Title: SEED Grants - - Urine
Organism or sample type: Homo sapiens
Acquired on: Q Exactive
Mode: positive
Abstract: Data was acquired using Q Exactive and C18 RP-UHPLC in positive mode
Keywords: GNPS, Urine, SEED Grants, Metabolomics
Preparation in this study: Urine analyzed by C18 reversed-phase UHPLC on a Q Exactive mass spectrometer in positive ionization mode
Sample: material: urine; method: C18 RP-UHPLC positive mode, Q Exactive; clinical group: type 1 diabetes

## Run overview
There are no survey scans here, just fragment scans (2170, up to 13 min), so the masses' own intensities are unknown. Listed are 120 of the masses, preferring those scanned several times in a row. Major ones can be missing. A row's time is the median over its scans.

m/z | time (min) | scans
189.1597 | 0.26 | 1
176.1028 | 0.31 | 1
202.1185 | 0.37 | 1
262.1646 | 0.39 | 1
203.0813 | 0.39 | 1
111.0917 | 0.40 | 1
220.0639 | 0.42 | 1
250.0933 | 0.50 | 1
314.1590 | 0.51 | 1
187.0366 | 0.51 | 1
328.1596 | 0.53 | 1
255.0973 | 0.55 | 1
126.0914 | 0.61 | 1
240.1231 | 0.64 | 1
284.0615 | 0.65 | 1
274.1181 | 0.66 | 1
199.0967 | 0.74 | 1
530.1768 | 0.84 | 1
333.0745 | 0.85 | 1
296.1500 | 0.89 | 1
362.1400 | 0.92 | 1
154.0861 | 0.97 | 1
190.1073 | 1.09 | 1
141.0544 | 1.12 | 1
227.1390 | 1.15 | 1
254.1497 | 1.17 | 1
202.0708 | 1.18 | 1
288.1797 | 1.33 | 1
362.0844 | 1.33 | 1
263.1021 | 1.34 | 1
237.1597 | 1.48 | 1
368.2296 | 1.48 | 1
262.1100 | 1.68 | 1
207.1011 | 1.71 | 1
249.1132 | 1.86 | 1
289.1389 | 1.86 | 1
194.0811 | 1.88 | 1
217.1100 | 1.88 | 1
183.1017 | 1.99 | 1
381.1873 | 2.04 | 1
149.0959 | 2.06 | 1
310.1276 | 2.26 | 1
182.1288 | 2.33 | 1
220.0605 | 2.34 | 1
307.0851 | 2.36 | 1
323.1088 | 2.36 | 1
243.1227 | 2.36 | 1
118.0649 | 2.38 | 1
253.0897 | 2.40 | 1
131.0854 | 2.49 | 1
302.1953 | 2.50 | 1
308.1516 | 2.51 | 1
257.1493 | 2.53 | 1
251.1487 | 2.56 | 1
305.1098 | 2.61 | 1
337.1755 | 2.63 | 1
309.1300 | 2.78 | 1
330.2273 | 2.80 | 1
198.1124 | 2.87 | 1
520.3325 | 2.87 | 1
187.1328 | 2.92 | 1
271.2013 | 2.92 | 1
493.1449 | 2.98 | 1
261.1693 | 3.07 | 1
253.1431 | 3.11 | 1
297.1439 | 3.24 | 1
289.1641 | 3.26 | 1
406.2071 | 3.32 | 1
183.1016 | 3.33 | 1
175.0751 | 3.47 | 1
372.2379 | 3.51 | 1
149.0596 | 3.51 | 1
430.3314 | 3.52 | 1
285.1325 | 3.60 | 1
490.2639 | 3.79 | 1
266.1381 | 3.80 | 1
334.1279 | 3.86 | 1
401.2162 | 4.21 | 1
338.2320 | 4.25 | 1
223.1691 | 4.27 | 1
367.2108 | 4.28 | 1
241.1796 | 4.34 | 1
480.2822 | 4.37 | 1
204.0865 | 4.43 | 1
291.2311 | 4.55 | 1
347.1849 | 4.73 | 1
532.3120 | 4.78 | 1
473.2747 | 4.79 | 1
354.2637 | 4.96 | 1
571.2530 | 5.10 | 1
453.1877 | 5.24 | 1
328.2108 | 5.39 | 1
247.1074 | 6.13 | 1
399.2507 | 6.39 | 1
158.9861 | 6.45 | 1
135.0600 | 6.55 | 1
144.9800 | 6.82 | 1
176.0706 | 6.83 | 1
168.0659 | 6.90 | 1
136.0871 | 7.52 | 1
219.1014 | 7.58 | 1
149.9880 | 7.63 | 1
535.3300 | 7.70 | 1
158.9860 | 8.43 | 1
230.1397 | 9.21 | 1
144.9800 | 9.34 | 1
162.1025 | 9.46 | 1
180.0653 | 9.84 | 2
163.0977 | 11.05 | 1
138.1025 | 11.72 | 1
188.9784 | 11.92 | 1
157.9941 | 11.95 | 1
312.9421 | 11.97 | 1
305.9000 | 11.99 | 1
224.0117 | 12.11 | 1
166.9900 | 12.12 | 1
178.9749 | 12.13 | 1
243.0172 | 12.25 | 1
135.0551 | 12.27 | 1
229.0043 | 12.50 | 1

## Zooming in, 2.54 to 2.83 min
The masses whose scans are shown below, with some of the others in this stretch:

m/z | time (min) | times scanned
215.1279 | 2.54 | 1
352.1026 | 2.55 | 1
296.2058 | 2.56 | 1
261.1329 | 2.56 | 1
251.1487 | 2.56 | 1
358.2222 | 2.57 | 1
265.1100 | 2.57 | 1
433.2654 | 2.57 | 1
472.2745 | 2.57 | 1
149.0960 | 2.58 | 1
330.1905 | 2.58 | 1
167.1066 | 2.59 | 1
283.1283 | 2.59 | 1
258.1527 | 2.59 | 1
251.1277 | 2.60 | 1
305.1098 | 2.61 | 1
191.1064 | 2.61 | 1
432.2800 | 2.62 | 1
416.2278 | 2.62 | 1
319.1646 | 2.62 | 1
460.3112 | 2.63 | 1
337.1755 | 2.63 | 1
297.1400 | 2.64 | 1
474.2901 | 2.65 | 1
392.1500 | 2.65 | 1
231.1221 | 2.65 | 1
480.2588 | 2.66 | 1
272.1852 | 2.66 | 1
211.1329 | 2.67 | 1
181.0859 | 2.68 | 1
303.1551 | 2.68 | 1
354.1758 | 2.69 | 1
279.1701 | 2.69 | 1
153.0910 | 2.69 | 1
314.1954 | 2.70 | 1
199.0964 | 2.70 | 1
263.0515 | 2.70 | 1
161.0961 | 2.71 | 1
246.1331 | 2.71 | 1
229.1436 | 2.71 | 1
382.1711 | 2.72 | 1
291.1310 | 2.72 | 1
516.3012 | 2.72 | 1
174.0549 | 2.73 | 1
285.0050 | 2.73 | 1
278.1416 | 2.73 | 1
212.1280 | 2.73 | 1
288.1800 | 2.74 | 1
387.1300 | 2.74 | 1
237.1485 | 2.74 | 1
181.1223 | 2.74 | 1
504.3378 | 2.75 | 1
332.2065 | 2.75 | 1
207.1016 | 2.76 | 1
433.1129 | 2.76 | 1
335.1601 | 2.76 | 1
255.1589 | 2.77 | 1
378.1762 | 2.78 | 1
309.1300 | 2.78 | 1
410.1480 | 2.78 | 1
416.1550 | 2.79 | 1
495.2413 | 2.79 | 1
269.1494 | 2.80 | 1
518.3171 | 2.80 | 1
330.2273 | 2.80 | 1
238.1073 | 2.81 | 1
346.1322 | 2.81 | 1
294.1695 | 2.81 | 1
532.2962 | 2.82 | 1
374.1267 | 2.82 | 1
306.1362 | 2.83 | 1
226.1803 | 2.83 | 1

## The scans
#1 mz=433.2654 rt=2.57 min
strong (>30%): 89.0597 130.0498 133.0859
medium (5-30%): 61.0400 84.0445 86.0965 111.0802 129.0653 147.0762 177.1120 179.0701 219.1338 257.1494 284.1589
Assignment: C19H37N4O7+; most likely C19H36N4O7 as [M+H]+. No structure assigned.
Peak formulas, by exact mass: 84.0445: C4H6NO+; 86.0965: C5H12N+; 89.0597: C4H9O2+; 111.0802: C7H11O+; 129.0653: C5H9N2O2+; 130.0498: C5H8NO3+; 133.0859: C6H13O3+; 147.0762: C5H11N2O3+; 177.1120: C8H17O4+; 179.0701: C10H11O3+; 219.1338: C9H19N2O4+; 257.1494: C12H21N2O4+; 284.1589: C13H22N3O4+

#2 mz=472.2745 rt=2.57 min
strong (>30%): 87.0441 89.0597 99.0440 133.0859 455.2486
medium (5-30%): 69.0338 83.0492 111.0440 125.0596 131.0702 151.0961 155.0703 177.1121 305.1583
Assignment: C20H42NO11+; most likely C20H38O11 as [M+NH4]+. No structure assigned.
Structure candidates for C20H38O11 [M+NH4]+, most likely first: 12% OCCOCCOCCOCCOC1COC2C(OCCOCCOCCO)COC12 (in silico); 3% OCCOCCOCCOCCOC=COC=COCCOCCOCCOCCO (in silico); 85% something else
Peak formulas, by exact mass: 69.0338: C4H5O+; 83.0492: C5H7O+; 87.0441: C4H7O2+; 89.0597: C4H9O2+; 99.0440: C5H7O2+; 111.0440: C6H7O2+; 125.0596: C7H9O2+; 131.0702: C6H11O3+; 133.0859: C6H13O3+; 151.0961: C6H15O4+; 155.0703: C8H11O3+; 177.1121: C8H17O4+; 455.2486: C20H39O11+ loss of NH3

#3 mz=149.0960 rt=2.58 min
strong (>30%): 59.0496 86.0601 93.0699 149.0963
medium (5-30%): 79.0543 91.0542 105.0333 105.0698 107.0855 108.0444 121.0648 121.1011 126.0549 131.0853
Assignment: Ion formula C10H13O+; adduct and structure open.
Peak formulas, by exact mass: 59.0496: C3H7O+ loss of C7H6; 79.0543: C6H7+ loss of C4H6O; 91.0542: C7H7+ loss of C3H6O; 93.0699: C7H9+ loss of C3H4O; 105.0333: C7H5O+ loss of C3H8; 105.0698: C8H9+ loss of C2H4O; 107.0855: C8H11+ loss of C2H2O; 121.0648: C8H9O+ loss of C2H4; 121.1011: C9H13+ loss of CO; 131.0853: C10H11+ loss of H2O; 149.0963: precursor

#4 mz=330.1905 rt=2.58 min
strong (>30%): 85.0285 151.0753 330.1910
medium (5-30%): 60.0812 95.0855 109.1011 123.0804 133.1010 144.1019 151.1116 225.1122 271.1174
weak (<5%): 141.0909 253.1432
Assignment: Lipid: CAR 9:2;O2 (C16H27NO6, [M+H]+).
Peak formulas, by exact mass: 60.0812: C3H10N+; 85.0285: C4H5O2+; 95.0855: C7H11+; 109.1011: C8H13+; 123.0804: C8H11O+; 133.1010: C10H13+; 141.0909: C8H13O2+; 144.1019: C7H14NO2+; 151.0753: C9H11O2+; 151.1116: C10H15O+; 225.1122: C12H17O4+; 253.1432: C14H21O4+ loss of C2H7NO2; 271.1174: C13H19O6+ loss of C3H9N; 330.1910: precursor

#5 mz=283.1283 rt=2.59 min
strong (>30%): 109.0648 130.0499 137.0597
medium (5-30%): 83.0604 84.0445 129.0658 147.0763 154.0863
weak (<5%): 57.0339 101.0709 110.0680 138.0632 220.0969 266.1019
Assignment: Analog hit: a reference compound | CC=CC=CC(=O)NC(CCC(N)=O)C(=O)O | [M+H]+ | delta +42.0106 | +C2H2O. Ion C13H19N2O5+, neutral C13H18N2O5. The link is tentative.
Peak formulas, by exact mass: 57.0339: C3H5O+; 83.0604: C4H7N2+; 84.0445: C4H6NO+; 101.0709: C4H9N2O+; 109.0648: C7H9O+; 129.0658: C5H9N2O2+; 130.0499: C5H8NO3+; 137.0597: C8H9O2+; 147.0763: C5H11N2O3+; 154.0863: C8H12NO2+; 266.1019: C13H16NO5+ loss of NH3

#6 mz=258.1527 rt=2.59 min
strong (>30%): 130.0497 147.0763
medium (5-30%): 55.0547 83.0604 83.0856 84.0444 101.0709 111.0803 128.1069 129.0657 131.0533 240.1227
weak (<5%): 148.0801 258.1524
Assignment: Ion formula C12H21N2O4+; adduct and structure open. The selected precursor is its M+1 isotope peak.

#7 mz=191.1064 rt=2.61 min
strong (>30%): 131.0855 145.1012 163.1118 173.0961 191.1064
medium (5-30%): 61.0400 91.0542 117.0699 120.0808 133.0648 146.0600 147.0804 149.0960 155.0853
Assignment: Precursor ion composition C12H15O2+; no structure assigned.
Peak formulas, by exact mass: 91.0542: C7H7+; 117.0699: C9H9+ loss of C3H6O2; 131.0855: C10H11+ loss of C2H4O2; 133.0648: C9H9O+ loss of C3H6O; 145.1012: C11H13+ loss of CH2O2; 147.0804: C10H11O+ loss of C2H4O; 149.0960: C10H13O+ loss of C2H2O; 155.0853: C12H11+ loss of 2 H2O; 163.1118: C11H15O+ loss of CO; 173.0961: C12H13O+ loss of H2O; 191.1064: precursor

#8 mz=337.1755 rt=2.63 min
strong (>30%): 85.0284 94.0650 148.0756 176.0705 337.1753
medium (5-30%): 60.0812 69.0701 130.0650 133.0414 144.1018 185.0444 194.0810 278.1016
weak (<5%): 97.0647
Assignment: C17H25N2O5+; most likely C17H24N2O5 as [M+H]+. No structure assigned.
Structure candidates for C17H24N2O5 [M+H]+, most likely first: 22% C[N+](C)(C)CC(CC(=O)[O-])OC(=O)CCC(=O)Nc1ccccc1 (in silico); 78% something else
Peak formulas, by exact mass: 60.0812: C3H10N+; 69.0701: C5H9+; 85.0284: C4H5O2+; 94.0650: C6H8N+; 97.0647: C6H9O+; 130.0650: C9H8N+; 144.1018: C7H14NO2+; 148.0756: C9H10NO+; 176.0705: C10H10NO2+; 185.0444: C8H9O5+; 194.0810: C10H12NO3+; 278.1016: C14H16NO5+ loss of C3H9N; 337.1753: precursor

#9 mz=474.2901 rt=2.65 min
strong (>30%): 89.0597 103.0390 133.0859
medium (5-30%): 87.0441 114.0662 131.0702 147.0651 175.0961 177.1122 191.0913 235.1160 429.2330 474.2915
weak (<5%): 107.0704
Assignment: C20H44NO11+; most likely C20H40O11 as [M+NH4]+. No structure assigned.
Structure candidates for C20H40O11 [M+NH4]+, most likely first: 19% CCOC(=O)COCCOCCOCCOCCOCCOCCOCCOCCO (in silico); 81% something else
Peak formulas, by exact mass: 87.0441: C4H7O2+; 89.0597: C4H9O2+; 103.0390: C4H7O3+; 107.0704: C4H11O3+; 131.0702: C6H11O3+; 133.0859: C6H13O3+; 147.0651: C6H11O4+; 175.0961: C8H15O4+; 177.1122: C8H17O4+; 191.0913: C8H15O5+; 429.2330: C18H37O11+ loss of C2H7N; 474.2915: precursor

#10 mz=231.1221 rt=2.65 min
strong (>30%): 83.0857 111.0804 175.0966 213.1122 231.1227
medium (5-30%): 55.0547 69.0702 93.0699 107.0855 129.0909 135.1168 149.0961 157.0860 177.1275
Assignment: C11H19O5+; most likely C11H18O5 as [M+H]+. No structure assigned.
Structure candidates for C11H18O5 [M+H]+, most likely first: 28% 8-(oxiran-2-ylmethoxy)-8-oxooctanoic acid, O=C(O)CCCCCCC(=O)OCC1CO1; 72% something else
Peak formulas, by exact mass: 55.0547: C4H7+; 69.0702: C5H9+; 83.0857: C6H11+; 93.0699: C7H9+; 107.0855: C8H11+; 111.0804: C7H11O+; 129.0909: C7H13O2+; 135.1168: C10H15+ loss of CH4O5; 149.0961: C10H13O+; 157.0860: C8H13O3+ loss of C3H6O2; 175.0966: C8H15O4+ loss of C3H4O; 213.1122: C11H17O4+ loss of H2O; 231.1227: precursor

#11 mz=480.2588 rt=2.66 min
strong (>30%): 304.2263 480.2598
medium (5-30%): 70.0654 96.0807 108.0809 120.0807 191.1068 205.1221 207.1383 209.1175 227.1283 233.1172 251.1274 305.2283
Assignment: C25H38NO8+; most likely C25H37NO8 as [M+H]+. No structure assigned.
Peak formulas, by exact mass: 70.0654: C4H8N+; 96.0807: C6H10N+; 108.0809: C7H10N+; 120.0807: C8H10N+; 191.1068: C12H15O2+; 205.1221: C13H17O2+; 207.1383: C13H19O2+; 209.1175: C12H17O3+; 227.1283: C12H19O4+; 233.1172: C14H17O3+; 251.1274: C14H19O4+; 304.2263: C19H30NO2+; 480.2598: precursor

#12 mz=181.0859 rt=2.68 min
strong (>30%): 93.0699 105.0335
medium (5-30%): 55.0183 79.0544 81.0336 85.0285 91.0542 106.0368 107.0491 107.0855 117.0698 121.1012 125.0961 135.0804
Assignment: Ion formula C10H13O3+; adduct and structure open.
Peak formulas, by exact mass: 55.0183: C3H3O+; 79.0544: C6H7+; 81.0336: C5H5O+; 85.0285: C4H5O2+ loss of C6H8O; 91.0542: C7H7+ loss of C3H6O3; 93.0699: C7H9+ loss of C3H4O3; 105.0335: C7H5O+ loss of C3H8O2; 107.0491: C7H7O+ loss of C3H6O2; 107.0855: C8H11+ loss of C2H2O3; 117.0698: C9H9+ loss of CH2O2 + H2O; 125.0961: C8H13O+ loss of C2O2; 135.0804: C9H11O+ loss of CH2O2

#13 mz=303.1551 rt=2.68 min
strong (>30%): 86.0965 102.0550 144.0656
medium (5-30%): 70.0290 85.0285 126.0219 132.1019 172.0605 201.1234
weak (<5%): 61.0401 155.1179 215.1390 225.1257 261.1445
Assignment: C13H23N2O6+; most likely C13H22N2O6 as [M+H]+. No structure assigned.
Peak formulas, by exact mass: 70.0290: C3H4NO+; 85.0285: C4H5O2+; 86.0965: C5H12N+; 102.0550: C4H8NO2+; 132.1019: C6H14NO2+; 144.0656: C6H10NO3+; 155.1179: C8H15N2O+; 172.0605: C7H10NO4+; 201.1234: C9H17N2O3+; 215.1390: C10H19N2O3+ loss of C3H4O3; 261.1445: C11H21N2O5+ loss of C2H2O

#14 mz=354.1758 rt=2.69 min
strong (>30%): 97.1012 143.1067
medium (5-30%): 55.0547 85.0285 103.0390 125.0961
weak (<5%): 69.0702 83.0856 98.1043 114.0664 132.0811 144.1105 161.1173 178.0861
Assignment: C14H28NO9+; most likely C14H24O9 as [M+NH4]+. No structure assigned.
Peak formulas, by exact mass: 55.0547: C4H7+; 83.0856: C6H11+; 85.0285: C4H5O2+; 97.1012: C7H13+; 103.0390: C4H7O3+; 125.0961: C8H13O+; 143.1067: C8H15O2+; 161.1173: C8H17O3+; 178.0861: C10H12NO2+

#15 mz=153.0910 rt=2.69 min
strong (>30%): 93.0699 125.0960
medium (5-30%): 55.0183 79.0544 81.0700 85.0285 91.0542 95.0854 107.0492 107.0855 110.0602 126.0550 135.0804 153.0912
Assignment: Ion formula C9H13O2+; adduct and structure open.
Peak formulas, by exact mass: 55.0183: C3H3O+ loss of C6H10O; 79.0544: C6H7+ loss of C3H6O2; 81.0700: C6H9+ loss of C3H4O2; 85.0285: C4H5O2+ loss of C5H8; 91.0542: C7H7+ loss of C2H6O2; 93.0699: C7H9+ loss of C2H4O2; 95.0854: C7H11+ loss of C2H2O2; 107.0492: C7H7O+ loss of C2H6O; 107.0855: C8H11+ loss of CH2O2; 125.0960: C8H13O+ loss of CO; 135.0804: C9H11O+ loss of H2O; 153.0912: precursor

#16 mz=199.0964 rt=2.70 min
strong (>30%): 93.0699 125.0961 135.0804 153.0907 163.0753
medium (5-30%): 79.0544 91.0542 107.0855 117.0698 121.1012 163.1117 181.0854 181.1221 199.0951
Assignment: Ion formula C10H15O4+; adduct and structure open.
Peak formulas, by exact mass: 79.0544: C6H7+; 91.0542: C7H7+; 93.0699: C7H9+; 107.0855: C8H11+ loss of C2H4O4; 117.0698: C9H9+; 121.1012: C9H13+ loss of CH2O4; 125.0961: C8H13O+ loss of C2H2O3; 135.0804: C9H11O+ loss of CH2O2 + H2O; 153.0907: C9H13O2+ loss of CH2O2; 163.0753: C10H11O2+ loss of 2 H2O; 181.0854: C10H13O3+ loss of H2O; 199.0951: precursor

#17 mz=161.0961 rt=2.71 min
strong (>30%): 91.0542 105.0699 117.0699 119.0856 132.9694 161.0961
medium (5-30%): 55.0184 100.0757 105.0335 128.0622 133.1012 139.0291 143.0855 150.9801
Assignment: Ion formula C11H13O+; adduct and structure open.
Structure candidates, most likely first: 7% 3-Phenylpent-4-enal, C=CC(CC=O)c1ccccc1 as [M+H]+; 5% Loliolide, CC1(C)CC(O)CC2(C)OC(=O)C=C12 as [M+H-2H2O]+; 3% 3,6-dimethyl-2,3-dihydroinden-1-one, Cc1ccc2c(c1)C(=O)CC2C as [M+H]+; 85% something else
Peak formulas, by exact mass: 55.0184: C3H3O+; 91.0542: C7H7+ loss of C4H6O; 105.0335: C7H5O+ loss of C4H8; 105.0699: C8H9+ loss of C3H4O; 117.0699: C9H9+ loss of C2H4O; 119.0856: C9H11+ loss of C2H2O; 128.0622: C10H8+•; 133.1012: C10H13+ loss of CO; 143.0855: C11H11+ loss of H2O; 161.0961: precursor

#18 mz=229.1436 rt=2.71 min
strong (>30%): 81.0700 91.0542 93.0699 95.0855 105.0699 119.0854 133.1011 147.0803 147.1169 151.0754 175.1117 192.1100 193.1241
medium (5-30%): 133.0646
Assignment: Precursor loses 3 H2O to 175.1117. By mass alone: 95.0855 C7H11+, 93.0699 C7H9+, 81.0700 C6H9+.

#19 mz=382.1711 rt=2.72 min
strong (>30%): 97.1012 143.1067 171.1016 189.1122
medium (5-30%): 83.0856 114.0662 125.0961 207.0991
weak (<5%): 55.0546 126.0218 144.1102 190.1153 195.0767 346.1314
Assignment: C15H28NO10+; most likely C15H24O10 as [M+NH4]+. No structure assigned.
Peak formulas, by exact mass: 83.0856: C6H11+; 97.1012: C7H13+; 125.0961: C8H13O+; 143.1067: C8H15O2+; 171.1016: C9H15O3+; 189.1122: C9H17O4+

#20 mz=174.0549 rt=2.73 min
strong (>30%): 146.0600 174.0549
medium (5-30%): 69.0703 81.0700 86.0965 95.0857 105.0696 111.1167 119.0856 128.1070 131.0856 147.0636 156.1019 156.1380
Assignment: C10H8NO2+; most likely C10H7NO2 as [M+H]+. No structure assigned.
Structure candidates for C10H7NO2 [M+H]+, most likely first: 17% 2-quinolinecarboxylic acid, O=C(O)c1ccc2ccccc2n1; 83% something else
Peak formulas, by exact mass: 146.0600: C9H8NO+ loss of CO; 174.0549: precursor

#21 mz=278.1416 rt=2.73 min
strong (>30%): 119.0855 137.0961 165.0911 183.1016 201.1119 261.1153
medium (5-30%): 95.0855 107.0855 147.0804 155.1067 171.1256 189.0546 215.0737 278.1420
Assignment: Ion formula C12H24NO4S+; adduct and structure open.
Peak formulas, by exact mass: 95.0855: C7H11+; 107.0855: C8H11+; 119.0855: C9H11+; 137.0961: C9H13O+; 147.0804: C10H11O+; 155.1067: C9H15O2+; 165.0911: C10H13O2+; 183.1016: C10H15O3+; 201.1119: C10H17O4+ loss of C2H7NS; 215.0737: C10H15O3S+; 261.1153: C12H21O4S+ loss of NH3; 278.1420: precursor

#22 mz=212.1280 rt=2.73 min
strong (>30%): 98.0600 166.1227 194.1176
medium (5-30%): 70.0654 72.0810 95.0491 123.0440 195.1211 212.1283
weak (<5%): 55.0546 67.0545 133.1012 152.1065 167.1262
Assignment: C11H18NO3+; most likely C11H17NO3 as [M+H]+. No structure assigned.
Peak formulas, by exact mass: 70.0654: C4H8N+; 72.0810: C4H10N+; 95.0491: C6H7O+; 98.0600: C5H8NO+; 123.0440: C7H7O2+ loss of C4H11NO; 166.1227: C10H16NO+ loss of CH2O2; 194.1176: C11H16NO2+ loss of H2O; 212.1283: precursor

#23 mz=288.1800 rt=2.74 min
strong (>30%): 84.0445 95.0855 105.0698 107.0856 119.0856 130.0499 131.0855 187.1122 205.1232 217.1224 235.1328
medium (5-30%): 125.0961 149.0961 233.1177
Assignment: Ion formula C14H26NO5+; adduct and structure open.
Peak formulas, by exact mass: 95.0855: C7H11+; 105.0698: C8H9+; 107.0856: C8H11+; 119.0856: C9H11+; 125.0961: C8H13O+; 131.0855: C10H11+; 149.0961: C10H13O+; 187.1122: C13H15O+; 205.1232: C13H17O2+; 217.1224: C14H17O2+; 235.1328: C14H19O3+ loss of 2 H2O + NH3

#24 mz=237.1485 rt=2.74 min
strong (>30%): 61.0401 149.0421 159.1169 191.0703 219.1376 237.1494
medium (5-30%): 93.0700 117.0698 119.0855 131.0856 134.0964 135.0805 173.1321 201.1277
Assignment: Ion formula C14H21O3+; adduct and structure open.
Peak formulas, by exact mass: 93.0700: C7H9+; 117.0698: C9H9+; 119.0855: C9H11+; 131.0856: C10H11+; 135.0805: C9H11O+; 159.1169: C12H15+ loss of C2H6O3; 173.1321: C13H17+ loss of CH2O2 + H2O; 201.1277: C14H17O+ loss of 2 H2O; 219.1376: C14H19O2+ loss of H2O; 237.1494: precursor

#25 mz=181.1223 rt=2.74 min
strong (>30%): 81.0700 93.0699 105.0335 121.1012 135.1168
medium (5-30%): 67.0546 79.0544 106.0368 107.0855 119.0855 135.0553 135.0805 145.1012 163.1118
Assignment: Ion formula C11H17O2+; adduct and structure open.
Peak formulas, by exact mass: 67.0546: C5H7+; 79.0544: C6H7+; 81.0700: C6H9+; 93.0699: C7H9+ loss of C4H8O2; 107.0855: C8H11+ loss of C3H6O2; 119.0855: C9H11+ loss of C2H6O2; 121.1012: C9H13+ loss of C2H4O2; 135.0805: C9H11O+ loss of C2H6O; 135.1168: C10H15+ loss of CH2O2; 145.1012: C11H13+ loss of 2 H2O; 163.1118: C11H15O+ loss of H2O

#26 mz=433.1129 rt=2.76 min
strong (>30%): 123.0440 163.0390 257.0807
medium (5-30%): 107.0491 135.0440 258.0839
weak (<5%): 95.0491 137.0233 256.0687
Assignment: Ion formula C21H21O10+; adduct and structure open.
Peak formulas, by exact mass: 95.0491: C6H7O+; 107.0491: C7H7O+; 123.0440: C7H7O2+; 135.0440: C8H7O2+; 163.0390: C9H7O3+; 257.0807: C15H13O4+

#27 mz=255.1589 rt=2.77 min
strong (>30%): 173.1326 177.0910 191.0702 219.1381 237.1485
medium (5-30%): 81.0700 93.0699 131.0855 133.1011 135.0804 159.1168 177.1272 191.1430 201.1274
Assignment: Ion formula C14H23O4+; adduct and structure open.
Peak formulas, by exact mass: 81.0700: C6H9+; 93.0699: C7H9+; 131.0855: C10H11+; 133.1011: C10H13+; 135.0804: C9H11O+; 159.1168: C12H15+; 173.1326: C13H17+; 177.0910: C11H13O2+; 177.1272: C12H17O+ loss of C2H6O3; 191.1430: C13H19O+ loss of CH2O2 + H2O; 201.1274: C14H17O+ loss of 3 H2O; 219.1381: C14H19O2+ loss of 2 H2O; 237.1485: C14H21O3+ loss of H2O

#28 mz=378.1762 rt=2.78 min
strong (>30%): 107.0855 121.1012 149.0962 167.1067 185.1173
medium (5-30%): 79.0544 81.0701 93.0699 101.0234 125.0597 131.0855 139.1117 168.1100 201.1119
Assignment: C16H28NO9+; most likely C16H24O9 as [M+NH4]+. No structure assigned.
Peak formulas, by exact mass: 79.0544: C6H7+; 81.0701: C6H9+; 93.0699: C7H9+; 101.0234: C4H5O3+; 107.0855: C8H11+; 121.1012: C9H13+; 125.0597: C7H9O2+; 131.0855: C10H11+; 139.1117: C9H15O+; 149.0962: C10H13O+; 167.1067: C10H15O2+; 185.1173: C10H17O3+; 201.1119: C10H17O4+

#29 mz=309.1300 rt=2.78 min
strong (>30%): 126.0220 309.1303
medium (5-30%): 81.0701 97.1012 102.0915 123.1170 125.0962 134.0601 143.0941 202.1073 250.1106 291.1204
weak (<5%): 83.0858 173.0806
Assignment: Best ion formula, uncertain: C11H21N2O8+. This spectrum alone may not be enough to confirm it.
Structure candidates for C11H20N2O8 [M+H]+, most likely first: 30% NC(=O)CCC(NCC(=O)C(O)C(O)C(O)CO)C(=O)O; 70% something else
Peak formulas, by exact mass: 81.0701: C6H9+; 83.0858: C6H11+; 97.1012: C7H13+; 102.0915: C5H12NO+; 123.1170: C9H15+; 125.0962: C8H13O+; 134.0601: C8H8NO+; 173.0806: C8H13O4+; 202.1073: C9H16NO4+; 309.1303: precursor

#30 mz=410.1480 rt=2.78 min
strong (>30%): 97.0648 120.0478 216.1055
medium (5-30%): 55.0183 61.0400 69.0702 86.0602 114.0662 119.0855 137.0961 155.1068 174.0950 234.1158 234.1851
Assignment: C16H28NO9S+; most likely C16H27NO9S as [M+H]+. No structure assigned.
Peak formulas, by exact mass: 55.0183: C3H3O+; 69.0702: C5H9+; 86.0602: C4H8NO+; 97.0648: C6H9O+; 119.0855: C9H11+; 120.0478: C4H10NOS+; 137.0961: C9H13O+; 155.1068: C9H15O2+; 174.0950: C8H16NOS+; 216.1055: C10H18NO2S+; 234.1158: C10H20NO3S+; 234.1851: C15H24NO+

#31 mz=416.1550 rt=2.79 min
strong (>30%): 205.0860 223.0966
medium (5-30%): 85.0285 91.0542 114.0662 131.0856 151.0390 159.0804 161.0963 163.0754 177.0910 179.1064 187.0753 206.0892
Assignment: C18H26NO10+; most likely C18H22O10 as [M+NH4]+. No structure assigned.
Peak formulas, by exact mass: 85.0285: C4H5O2+; 91.0542: C7H7+; 131.0856: C10H11+; 151.0390: C8H7O3+; 159.0804: C11H11O+; 161.0963: C11H13O+; 163.0754: C10H11O2+; 177.0910: C11H13O2+; 179.1064: C11H15O2+; 187.0753: C12H11O2+; 205.0860: C12H13O3+; 223.0966: C12H15O4+

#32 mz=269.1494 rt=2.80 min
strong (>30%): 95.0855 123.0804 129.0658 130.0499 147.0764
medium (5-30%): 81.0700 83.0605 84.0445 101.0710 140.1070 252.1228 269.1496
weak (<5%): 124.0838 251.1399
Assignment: C13H21N2O4+; most likely C13H20N2O4 as [M+H]+. No structure assigned.
Peak formulas, by exact mass: 81.0700: C6H9+; 83.0605: C4H7N2+; 84.0445: C4H6NO+; 95.0855: C7H11+; 101.0710: C4H9N2O+; 123.0804: C8H11O+; 129.0658: C5H9N2O2+; 130.0499: C5H8NO3+; 140.1070: C8H14NO+; 147.0764: C5H11N2O3+; 252.1228: C13H18NO4+ loss of NH3; 269.1496: precursor

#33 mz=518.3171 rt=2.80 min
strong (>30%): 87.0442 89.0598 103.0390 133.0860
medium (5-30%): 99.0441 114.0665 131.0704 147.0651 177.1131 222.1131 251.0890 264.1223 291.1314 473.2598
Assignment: Ion formula C22H48NO12+; adduct and structure open.
Peak formulas, by exact mass: 87.0442: C4H7O2+; 89.0598: C4H9O2+; 99.0441: C5H7O2+; 103.0390: C4H7O3+; 131.0704: C6H11O3+; 133.0860: C6H13O3+; 147.0651: C6H11O4+; 177.1131: C8H17O4+; 222.1131: C12H16NO3+; 264.1223: C14H18NO4+; 473.2598: C20H41O12+ loss of C2H7N

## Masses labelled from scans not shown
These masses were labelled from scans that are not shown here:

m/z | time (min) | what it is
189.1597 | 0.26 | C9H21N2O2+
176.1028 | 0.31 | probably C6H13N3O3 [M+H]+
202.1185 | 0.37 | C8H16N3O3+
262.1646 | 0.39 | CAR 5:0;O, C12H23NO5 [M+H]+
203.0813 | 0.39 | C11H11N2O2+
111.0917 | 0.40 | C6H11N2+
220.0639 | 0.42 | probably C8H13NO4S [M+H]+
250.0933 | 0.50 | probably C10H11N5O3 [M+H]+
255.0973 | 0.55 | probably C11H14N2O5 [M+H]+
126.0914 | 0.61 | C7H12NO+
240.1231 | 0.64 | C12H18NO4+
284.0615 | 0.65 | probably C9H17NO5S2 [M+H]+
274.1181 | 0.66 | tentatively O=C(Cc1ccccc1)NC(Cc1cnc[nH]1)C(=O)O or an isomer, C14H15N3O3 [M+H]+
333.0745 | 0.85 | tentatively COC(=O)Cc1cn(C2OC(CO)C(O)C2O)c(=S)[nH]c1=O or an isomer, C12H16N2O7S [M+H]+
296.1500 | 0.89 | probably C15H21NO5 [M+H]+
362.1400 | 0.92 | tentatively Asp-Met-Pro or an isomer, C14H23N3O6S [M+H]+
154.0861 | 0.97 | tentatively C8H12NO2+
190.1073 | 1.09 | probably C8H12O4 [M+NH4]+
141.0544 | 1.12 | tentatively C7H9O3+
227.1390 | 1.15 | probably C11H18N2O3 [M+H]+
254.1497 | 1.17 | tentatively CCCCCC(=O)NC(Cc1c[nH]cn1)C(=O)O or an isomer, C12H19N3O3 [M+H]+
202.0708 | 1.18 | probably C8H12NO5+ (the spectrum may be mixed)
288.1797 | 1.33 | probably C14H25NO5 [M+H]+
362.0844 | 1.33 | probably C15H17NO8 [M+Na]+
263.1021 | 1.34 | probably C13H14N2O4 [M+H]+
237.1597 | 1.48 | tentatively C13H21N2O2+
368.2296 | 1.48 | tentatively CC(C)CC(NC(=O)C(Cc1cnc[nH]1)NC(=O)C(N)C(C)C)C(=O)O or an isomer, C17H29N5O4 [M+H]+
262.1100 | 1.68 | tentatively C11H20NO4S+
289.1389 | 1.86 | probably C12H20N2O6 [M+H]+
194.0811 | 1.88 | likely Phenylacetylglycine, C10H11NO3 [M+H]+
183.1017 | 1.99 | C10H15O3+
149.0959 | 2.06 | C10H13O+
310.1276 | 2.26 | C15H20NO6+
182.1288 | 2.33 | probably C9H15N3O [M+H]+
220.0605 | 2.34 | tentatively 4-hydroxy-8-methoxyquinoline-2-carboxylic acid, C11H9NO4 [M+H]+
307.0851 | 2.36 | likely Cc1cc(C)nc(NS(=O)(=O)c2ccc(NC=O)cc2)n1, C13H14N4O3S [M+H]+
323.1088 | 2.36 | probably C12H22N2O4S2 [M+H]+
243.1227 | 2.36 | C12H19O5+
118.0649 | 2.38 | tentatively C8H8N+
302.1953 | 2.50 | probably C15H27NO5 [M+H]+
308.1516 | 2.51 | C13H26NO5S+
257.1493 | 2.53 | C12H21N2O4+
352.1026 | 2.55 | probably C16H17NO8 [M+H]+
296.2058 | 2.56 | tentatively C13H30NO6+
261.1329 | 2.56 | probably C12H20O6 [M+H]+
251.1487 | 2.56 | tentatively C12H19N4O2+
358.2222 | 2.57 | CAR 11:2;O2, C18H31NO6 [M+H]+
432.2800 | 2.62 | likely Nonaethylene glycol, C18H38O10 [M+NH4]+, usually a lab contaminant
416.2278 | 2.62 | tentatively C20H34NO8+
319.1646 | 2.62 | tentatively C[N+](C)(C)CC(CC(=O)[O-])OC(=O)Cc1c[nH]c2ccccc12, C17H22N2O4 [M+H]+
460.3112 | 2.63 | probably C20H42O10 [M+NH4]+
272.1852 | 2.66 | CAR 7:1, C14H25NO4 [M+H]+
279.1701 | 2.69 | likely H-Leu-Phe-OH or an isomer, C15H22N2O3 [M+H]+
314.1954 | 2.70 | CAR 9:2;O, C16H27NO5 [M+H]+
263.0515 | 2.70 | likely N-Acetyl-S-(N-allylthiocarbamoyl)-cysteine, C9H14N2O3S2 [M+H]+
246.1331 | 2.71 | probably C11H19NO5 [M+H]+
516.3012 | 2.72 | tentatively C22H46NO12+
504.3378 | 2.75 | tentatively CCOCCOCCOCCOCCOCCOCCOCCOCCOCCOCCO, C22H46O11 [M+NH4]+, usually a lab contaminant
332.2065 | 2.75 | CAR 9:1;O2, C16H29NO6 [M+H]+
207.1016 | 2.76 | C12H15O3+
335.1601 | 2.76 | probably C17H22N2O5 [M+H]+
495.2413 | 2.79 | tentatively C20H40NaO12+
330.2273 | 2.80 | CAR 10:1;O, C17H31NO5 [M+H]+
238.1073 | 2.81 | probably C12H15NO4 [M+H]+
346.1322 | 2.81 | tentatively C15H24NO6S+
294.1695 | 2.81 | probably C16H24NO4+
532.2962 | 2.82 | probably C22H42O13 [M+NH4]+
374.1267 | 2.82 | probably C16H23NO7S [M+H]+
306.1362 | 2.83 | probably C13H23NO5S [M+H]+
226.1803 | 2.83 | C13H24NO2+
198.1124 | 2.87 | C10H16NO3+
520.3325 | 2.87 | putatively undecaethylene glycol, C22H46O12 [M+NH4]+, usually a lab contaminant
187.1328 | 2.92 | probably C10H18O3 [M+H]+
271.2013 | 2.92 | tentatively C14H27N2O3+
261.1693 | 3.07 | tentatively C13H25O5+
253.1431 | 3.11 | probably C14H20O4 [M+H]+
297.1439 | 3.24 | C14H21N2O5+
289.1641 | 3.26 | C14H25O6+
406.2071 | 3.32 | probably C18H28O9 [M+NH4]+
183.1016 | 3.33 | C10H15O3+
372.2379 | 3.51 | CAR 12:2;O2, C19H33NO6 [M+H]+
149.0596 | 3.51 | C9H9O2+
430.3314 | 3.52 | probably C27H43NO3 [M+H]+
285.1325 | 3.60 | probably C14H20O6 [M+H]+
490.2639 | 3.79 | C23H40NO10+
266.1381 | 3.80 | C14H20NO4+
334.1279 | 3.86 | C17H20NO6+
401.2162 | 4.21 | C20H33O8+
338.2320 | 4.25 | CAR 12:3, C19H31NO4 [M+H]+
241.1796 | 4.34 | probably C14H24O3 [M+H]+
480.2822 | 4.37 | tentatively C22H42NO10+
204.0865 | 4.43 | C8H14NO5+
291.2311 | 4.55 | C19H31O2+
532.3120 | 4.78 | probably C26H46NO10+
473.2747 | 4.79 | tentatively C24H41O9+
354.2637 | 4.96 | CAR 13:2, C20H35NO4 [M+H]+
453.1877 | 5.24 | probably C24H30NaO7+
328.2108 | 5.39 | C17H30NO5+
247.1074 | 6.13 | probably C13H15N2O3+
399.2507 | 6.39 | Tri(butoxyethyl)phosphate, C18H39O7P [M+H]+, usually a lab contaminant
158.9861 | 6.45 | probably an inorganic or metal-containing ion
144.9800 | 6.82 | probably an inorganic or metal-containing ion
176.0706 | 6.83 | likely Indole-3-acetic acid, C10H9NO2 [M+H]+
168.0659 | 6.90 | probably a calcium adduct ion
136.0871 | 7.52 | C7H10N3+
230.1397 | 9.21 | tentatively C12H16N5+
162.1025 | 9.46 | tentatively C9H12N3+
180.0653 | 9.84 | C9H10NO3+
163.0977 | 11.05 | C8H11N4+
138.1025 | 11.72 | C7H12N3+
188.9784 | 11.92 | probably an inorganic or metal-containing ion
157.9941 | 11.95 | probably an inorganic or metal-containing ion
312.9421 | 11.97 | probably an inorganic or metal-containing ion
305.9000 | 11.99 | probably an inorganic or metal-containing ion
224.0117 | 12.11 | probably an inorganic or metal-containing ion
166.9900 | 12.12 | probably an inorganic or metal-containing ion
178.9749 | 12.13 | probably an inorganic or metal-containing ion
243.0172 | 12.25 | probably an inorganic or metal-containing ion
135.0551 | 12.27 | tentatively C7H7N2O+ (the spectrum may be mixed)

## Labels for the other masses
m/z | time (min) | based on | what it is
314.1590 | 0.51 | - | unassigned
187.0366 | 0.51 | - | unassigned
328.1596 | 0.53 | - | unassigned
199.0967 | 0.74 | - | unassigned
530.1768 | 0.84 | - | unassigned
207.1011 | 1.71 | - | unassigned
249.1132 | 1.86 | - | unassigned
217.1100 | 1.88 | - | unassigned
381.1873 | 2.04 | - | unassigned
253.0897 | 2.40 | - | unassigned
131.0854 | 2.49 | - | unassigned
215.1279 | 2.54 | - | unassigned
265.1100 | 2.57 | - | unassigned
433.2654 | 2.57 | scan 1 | probably C19H36N4O7 [M+H]+
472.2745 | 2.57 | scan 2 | probably C20H38O11 [M+NH4]+
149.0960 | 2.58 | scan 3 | C10H13O+
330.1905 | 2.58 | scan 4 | CAR 9:2;O2, C16H27NO6 [M+H]+
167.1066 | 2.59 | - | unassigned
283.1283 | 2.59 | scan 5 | probably C13H18N2O5 [M+H]+
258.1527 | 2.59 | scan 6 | perhaps an isotope peak of C12H21N2O4+
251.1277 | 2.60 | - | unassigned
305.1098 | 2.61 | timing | probably [M+Na]+ of the molecule that gives 283.1283 (C13H18N2O5)
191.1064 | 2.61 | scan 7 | C12H15O2+
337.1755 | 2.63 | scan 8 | probably C17H24N2O5 [M+H]+
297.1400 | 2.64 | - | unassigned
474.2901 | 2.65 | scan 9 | probably C20H40O11 [M+NH4]+
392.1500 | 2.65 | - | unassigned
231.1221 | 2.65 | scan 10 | probably C11H18O5 [M+H]+
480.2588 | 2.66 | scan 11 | probably C25H37NO8 [M+H]+
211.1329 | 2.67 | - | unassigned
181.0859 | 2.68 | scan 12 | C10H13O3+
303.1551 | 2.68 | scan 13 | probably C13H22N2O6 [M+H]+
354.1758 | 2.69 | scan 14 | probably C14H24O9 [M+NH4]+
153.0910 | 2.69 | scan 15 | C9H13O2+
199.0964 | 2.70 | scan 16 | C10H15O4+
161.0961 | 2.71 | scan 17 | C11H13O+
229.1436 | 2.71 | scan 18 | unassigned
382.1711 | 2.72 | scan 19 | probably C15H24O10 [M+NH4]+
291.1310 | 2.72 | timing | probably [M+Na]+ of the molecule that gives 269.1494 (C13H20N2O4)
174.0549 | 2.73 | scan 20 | probably C10H7NO2 [M+H]+
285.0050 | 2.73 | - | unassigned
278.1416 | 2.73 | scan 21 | C12H24NO4S+
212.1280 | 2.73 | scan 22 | probably C11H17NO3 [M+H]+
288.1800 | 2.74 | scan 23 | C14H26NO5+
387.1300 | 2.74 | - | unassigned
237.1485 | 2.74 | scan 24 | C14H21O3+
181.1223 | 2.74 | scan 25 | C11H17O2+
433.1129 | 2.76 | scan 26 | C21H21O10+
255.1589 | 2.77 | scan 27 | C14H23O4+
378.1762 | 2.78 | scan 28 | probably C16H24O9 [M+NH4]+
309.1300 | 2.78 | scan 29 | tentatively C11H21N2O8+
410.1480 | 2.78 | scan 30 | probably C16H27NO9S [M+H]+
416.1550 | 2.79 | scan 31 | probably C18H22O10 [M+NH4]+
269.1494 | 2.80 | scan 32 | probably C13H20N2O4 [M+H]+
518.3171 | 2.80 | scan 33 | C22H48NO12+
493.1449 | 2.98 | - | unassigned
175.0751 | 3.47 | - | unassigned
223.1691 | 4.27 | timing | probably [M+H-H2O]+ of the molecule that gives 241.1796 (C14H24O3)
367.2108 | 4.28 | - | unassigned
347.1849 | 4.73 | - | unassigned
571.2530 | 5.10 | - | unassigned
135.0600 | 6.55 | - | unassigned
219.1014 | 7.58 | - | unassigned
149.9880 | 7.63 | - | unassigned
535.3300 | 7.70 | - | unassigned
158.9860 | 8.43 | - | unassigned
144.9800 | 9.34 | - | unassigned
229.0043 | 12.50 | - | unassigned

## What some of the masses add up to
- At 2.59 min, 2 masses probably come from one molecule, C13H18N2O5: 283.1283 [M+H]+ and 305.1098 [M+Na]+.
- At 2.80 min, 2 masses probably come from one molecule, C13H20N2O4: 269.1494 [M+H]+ and 291.1310 [M+Na]+.
- At 4.34 min, 2 masses probably come from one molecule, C14H24O3: 241.1796 [M+H]+ and 223.1691 [M+H-H2O]+.